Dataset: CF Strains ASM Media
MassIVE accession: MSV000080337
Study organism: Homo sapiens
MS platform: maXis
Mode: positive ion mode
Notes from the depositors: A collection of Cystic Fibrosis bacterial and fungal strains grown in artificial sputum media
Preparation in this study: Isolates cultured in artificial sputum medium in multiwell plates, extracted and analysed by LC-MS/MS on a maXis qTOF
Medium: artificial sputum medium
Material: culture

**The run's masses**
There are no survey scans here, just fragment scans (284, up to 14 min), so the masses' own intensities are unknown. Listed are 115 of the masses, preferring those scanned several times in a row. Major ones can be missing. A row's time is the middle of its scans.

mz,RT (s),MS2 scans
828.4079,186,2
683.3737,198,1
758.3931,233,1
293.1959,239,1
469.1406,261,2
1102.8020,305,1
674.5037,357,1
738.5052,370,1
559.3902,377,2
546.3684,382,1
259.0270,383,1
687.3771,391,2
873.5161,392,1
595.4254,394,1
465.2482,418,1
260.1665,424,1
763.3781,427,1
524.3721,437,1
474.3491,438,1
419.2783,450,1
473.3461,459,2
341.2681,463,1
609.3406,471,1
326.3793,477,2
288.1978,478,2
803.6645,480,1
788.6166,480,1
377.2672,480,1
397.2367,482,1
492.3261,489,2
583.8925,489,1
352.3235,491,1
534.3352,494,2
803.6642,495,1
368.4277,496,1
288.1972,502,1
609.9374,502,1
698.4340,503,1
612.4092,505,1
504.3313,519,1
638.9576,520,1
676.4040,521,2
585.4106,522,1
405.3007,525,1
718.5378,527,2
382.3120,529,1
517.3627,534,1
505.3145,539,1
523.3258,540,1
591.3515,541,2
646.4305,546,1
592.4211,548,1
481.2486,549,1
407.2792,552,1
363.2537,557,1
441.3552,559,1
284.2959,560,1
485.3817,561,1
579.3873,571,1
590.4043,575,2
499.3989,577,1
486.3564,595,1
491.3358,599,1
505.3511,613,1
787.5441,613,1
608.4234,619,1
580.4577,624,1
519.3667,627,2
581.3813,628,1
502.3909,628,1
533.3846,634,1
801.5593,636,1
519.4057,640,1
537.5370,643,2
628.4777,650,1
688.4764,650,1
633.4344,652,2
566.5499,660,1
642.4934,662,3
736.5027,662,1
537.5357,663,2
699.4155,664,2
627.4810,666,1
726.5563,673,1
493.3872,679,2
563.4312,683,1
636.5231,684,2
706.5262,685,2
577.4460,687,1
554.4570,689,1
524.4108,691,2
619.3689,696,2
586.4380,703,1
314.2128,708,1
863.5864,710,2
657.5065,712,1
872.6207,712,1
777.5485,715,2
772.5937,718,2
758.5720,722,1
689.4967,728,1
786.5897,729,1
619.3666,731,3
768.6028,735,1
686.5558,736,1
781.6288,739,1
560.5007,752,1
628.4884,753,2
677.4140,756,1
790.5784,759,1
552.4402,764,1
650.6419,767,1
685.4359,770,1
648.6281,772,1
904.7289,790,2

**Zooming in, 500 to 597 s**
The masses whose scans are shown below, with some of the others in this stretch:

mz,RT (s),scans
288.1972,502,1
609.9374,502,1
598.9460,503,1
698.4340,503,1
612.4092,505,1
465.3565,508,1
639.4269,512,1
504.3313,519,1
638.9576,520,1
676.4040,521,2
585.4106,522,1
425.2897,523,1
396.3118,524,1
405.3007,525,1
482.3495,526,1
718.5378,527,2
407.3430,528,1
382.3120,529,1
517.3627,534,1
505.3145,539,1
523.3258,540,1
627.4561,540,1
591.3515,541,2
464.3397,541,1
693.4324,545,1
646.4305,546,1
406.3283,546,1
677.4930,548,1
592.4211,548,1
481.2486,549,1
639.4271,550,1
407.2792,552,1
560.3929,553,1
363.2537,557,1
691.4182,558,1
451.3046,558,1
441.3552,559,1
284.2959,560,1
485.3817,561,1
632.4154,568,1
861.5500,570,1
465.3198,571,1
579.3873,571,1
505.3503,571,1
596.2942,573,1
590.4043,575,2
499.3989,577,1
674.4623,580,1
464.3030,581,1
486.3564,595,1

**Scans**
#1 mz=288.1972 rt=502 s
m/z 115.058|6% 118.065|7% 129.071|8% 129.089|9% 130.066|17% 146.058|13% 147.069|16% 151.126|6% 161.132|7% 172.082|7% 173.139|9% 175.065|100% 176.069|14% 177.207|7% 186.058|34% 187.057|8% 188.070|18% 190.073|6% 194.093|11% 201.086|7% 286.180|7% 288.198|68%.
The ion is C18H26NO2+. This scan alone may not settle the call. Much of the strong signal is not assigned to this ion.

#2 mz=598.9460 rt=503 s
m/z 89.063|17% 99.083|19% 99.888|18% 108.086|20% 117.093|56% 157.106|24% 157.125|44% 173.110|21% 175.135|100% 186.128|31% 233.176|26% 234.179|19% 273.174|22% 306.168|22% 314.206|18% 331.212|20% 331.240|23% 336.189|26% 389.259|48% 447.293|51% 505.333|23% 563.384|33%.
Unassigned.

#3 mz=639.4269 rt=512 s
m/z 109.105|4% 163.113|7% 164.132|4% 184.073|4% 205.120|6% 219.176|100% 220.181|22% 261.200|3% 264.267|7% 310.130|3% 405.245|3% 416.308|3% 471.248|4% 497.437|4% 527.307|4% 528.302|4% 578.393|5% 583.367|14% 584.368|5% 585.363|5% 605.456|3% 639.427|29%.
Ion formula probably C39H59O7+. Another ion of the same compound would help confirm this.
Assigned peaks:
- 219.176 = C15H23O+
- 583.367 = C35H51O7+ loss of C4H8
- 639.427 = precursor

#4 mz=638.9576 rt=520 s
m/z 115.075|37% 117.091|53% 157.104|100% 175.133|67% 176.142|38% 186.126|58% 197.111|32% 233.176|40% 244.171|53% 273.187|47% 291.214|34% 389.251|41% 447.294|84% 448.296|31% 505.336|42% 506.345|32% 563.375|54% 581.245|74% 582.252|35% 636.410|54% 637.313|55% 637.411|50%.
No confident match or formula.

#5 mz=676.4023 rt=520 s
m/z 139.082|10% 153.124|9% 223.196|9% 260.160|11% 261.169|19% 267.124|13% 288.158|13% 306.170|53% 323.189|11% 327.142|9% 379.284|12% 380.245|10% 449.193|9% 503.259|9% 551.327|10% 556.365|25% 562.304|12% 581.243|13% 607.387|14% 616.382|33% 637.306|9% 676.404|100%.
Losses from the precursor: C2H4O2 to 616.382.

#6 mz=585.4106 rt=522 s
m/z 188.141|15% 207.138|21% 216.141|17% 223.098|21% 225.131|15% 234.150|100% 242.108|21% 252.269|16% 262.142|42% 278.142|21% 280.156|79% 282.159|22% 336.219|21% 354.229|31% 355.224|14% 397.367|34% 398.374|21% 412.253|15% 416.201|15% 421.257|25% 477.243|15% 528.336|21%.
Formula candidates: C31H57N2O8+, score 0.17.

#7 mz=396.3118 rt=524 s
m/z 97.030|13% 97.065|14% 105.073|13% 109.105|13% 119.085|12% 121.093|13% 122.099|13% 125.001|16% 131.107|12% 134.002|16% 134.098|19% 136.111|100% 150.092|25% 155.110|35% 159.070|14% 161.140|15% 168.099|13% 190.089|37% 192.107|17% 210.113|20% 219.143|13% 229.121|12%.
Ion formula probably C23H42NO4+. Much of the strong signal is not assigned to this ion.

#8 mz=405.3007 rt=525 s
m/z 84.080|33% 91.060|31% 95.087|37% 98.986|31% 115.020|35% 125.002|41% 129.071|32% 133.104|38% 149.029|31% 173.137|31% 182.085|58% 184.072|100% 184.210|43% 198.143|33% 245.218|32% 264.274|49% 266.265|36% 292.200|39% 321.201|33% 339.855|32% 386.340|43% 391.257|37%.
By mass alone: 129.071 C10H9+, 84.080 C5H10N+.

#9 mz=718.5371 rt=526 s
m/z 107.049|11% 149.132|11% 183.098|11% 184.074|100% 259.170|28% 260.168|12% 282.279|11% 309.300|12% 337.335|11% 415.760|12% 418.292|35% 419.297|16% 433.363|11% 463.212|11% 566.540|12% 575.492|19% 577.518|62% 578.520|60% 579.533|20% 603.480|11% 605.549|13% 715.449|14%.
The ion is C39H77NO8P+. Class: Glycerophospholipids.
Assigned peaks:
- 107.049 = C7H7O+
- 149.132 = C11H17+
- 184.074 = C5H15NO4P+
- 259.170 = C17H23O2+
- 282.279 = C18H36NO+
- 577.518 = C37H69O4+
- 579.533 = C37H71O4+

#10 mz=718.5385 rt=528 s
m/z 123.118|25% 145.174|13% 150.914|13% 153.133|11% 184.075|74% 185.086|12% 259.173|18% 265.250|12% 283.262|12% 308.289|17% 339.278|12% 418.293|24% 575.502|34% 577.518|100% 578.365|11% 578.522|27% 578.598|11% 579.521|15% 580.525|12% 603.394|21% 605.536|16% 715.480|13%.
The ion is C39H77NO8P+. Class: Glycerophospholipids.
Assigned peaks:
- 123.118 = C9H15+
- 283.262 = C18H35O2+
- 575.502 = C37H67O4+
- 577.518 = C37H69O4+

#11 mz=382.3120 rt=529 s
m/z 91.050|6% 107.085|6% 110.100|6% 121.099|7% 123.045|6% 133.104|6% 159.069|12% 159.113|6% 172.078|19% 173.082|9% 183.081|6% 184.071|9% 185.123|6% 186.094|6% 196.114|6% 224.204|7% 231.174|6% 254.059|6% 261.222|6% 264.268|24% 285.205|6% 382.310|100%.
By mass alone: 123.045 C7H7O2+.

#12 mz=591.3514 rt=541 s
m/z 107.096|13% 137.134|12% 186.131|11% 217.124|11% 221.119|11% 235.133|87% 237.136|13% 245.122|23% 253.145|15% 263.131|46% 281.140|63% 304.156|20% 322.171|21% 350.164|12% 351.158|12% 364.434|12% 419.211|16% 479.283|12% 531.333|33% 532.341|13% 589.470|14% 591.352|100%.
Losses from the precursor: C2H4O2 to 531.333. By mass alone: 137.134 C10H17+.

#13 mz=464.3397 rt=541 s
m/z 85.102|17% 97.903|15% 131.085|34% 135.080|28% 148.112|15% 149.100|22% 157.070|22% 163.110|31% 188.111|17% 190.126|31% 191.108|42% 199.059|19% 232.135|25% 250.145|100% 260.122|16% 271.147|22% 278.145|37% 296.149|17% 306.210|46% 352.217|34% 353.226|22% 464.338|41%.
By mass alone: 148.112 C10H14N+, 131.085 C10H11+, 85.102 C6H13+.

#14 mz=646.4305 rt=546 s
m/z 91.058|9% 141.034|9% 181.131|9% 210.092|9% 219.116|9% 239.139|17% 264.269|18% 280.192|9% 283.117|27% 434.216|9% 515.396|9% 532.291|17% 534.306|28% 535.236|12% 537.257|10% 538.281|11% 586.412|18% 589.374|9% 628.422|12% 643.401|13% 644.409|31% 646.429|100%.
Losses from the precursor: H2O to 628.422, C2H4O2 to 586.412. Formula candidates: C30H65NO11P+, score 0.51; C35H61NNaO8+, score 0.20. If right, neutral C30H64NO11P, [M+H]+. Under C30H65NO11P+: assigned product ions: 628.422 C30H63NO10P+, 589.374 C27H58O11P+, 534.306 C22H49NO11P+, 532.291 C22H47NO11P+, 515.396 C29H55O7+, 434.216 C16H37NO10P+, 283.117 C14H19O6+, 280.192 C16H26NO3+, 264.269 C18H34N+, 239.139 C10H24O4P+, 210.092 C14H12NO+.

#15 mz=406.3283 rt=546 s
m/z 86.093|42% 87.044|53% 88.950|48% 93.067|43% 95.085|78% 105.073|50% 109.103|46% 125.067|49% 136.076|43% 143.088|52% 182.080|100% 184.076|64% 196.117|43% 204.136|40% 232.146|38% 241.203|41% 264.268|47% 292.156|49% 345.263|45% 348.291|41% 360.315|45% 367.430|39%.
By mass alone: 95.085 C7H11+, 87.044 C4H7O2+.

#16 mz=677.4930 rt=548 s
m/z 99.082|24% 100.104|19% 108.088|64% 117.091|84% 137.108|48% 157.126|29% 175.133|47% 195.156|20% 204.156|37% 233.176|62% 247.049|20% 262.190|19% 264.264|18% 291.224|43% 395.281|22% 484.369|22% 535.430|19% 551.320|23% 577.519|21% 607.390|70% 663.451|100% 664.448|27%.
By mass alone: 137.108 C8H13N2+, 99.082 C6H11O+.

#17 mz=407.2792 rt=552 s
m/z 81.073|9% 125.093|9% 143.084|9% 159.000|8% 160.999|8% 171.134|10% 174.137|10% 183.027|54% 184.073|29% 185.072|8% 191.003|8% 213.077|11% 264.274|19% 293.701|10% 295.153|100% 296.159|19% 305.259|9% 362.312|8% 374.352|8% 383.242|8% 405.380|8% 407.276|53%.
Ion formula probably C24H39O5+. Class: Benzene and substituted derivatives.
Ranked candidates for C24H38O5 [M+H]+:
- 38% bis(2-ethylhexyl) 4-hydroxybenzene-1,2-dicarboxylate, CCCCC(CC)COC(=O)c1ccc(O)cc1C(=O)OCC(CC)CCCC
- 3% bis(2-ethylhexyl) 5-hydroxybenzene-1,3-dicarboxylate, CCCCC(CC)COC(=O)c1cc(O)cc(C(=O)OCC(CC)CCCC)c1
- 59% not listed
Assigned peaks:
- 213.077 = C10H13O5+
- 295.153 = C16H23O5+
- 407.276 = precursor

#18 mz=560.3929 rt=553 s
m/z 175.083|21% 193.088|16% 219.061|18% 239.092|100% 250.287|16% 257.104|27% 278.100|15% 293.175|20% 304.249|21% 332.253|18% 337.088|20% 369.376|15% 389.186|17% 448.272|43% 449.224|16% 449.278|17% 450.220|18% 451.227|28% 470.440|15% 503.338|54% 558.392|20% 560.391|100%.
Formula candidates: C33H54NO6+, score 0.21.

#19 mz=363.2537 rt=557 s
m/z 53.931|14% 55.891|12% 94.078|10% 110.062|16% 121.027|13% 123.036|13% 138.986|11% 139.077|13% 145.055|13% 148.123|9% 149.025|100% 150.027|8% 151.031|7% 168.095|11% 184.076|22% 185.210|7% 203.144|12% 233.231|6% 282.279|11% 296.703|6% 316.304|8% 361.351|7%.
Diheptyl phthalate, CCCCCCCOC(=O)c1ccccc1C(=O)OCCCCCCC or a close isomer (C22H34O4, [M+H]+). Class: Benzene and substituted derivatives.
Ranked candidates for C22H34O4 [M+H]+:
- 16% Diheptyl phthalate, CCCCCCCOC(=O)c1ccccc1C(=O)OCCCCCCC
- 6% 2-O-heptan-4-yl 1-O-heptyl benzene-1,2-dicarboxylate, CCCCCCCOC(=O)c1ccccc1C(=O)OC(CCC)CCC
- 5% Hexyl octyl phthalate, CCCCCCCCOC(=O)c1ccccc1C(=O)OCCCCCC
- 5% 2-tetradecoxycarbonylbenzoic acid, CCCCCCCCCCCCCCOC(=O)c1ccccc1C(=O)O
- 5% 2-O-heptan-3-yl 1-O-heptyl benzene-1,2-dicarboxylate, CCCCCCCOC(=O)c1ccccc1C(=O)OC(CC)CCCC
- 63% not listed
Assigned peaks:
- 121.027 = C7H5O2+
- 149.025 = C8H5O3+
- 203.144 = C14H19O+

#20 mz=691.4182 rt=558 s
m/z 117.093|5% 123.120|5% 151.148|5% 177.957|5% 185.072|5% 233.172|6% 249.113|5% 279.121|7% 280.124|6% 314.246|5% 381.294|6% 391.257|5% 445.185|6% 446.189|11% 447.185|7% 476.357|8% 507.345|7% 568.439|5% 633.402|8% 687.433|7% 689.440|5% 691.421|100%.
The ion is C40H60NaO8+. Another ion of the same compound would help confirm this.

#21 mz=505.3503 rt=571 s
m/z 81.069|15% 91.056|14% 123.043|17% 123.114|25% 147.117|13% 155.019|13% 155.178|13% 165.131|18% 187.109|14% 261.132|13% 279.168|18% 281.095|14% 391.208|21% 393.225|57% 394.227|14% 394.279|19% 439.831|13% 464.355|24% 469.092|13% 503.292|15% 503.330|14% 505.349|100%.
By mass alone: 147.117 C11H15+.

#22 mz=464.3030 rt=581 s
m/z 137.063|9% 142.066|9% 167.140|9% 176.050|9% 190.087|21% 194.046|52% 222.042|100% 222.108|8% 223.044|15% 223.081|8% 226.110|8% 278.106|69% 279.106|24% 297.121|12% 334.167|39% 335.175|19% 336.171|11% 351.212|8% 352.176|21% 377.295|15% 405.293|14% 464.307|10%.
By mass alone: 142.066 C10H8N+. Formula candidates: C23H46NO6S+, score 0.11.

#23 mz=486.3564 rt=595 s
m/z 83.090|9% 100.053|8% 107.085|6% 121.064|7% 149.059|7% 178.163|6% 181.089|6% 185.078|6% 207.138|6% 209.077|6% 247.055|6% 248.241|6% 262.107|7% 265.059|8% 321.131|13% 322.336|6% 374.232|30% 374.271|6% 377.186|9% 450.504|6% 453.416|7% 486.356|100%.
No annotation.

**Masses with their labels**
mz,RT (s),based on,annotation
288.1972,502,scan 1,probably C18H26NO2+ (the spectrum may be mixed)
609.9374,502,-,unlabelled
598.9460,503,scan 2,unlabelled
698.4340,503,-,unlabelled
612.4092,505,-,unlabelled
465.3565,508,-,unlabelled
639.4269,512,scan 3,tentatively C39H59O7+
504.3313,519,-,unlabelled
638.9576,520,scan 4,unlabelled
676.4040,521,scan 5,unlabelled
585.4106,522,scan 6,unlabelled
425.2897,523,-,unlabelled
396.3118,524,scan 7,tentatively C23H42NO4+ (the spectrum may be mixed)
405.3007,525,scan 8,unlabelled
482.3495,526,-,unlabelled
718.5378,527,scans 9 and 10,C39H77NO8P+
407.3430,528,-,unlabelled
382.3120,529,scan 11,unlabelled
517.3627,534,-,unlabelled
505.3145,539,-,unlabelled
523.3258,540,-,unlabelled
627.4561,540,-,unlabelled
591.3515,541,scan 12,unlabelled
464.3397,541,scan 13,unlabelled
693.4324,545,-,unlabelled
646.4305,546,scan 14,unlabelled
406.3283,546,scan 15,unlabelled
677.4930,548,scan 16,unlabelled
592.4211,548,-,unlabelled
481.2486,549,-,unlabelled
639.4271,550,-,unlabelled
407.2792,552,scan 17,tentatively C24H39O5+
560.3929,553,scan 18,unlabelled
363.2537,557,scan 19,"Diheptyl phthalate or an isomer, C22H34O4 [M+H]+, usually a lab contaminant"
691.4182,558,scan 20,probably C40H60NaO8+
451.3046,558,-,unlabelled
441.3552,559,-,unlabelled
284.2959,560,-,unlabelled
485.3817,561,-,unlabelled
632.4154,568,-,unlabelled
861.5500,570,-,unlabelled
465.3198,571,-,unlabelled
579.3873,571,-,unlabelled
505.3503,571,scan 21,unlabelled
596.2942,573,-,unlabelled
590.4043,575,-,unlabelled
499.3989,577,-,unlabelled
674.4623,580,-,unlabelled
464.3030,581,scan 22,unlabelled
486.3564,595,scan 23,unlabelled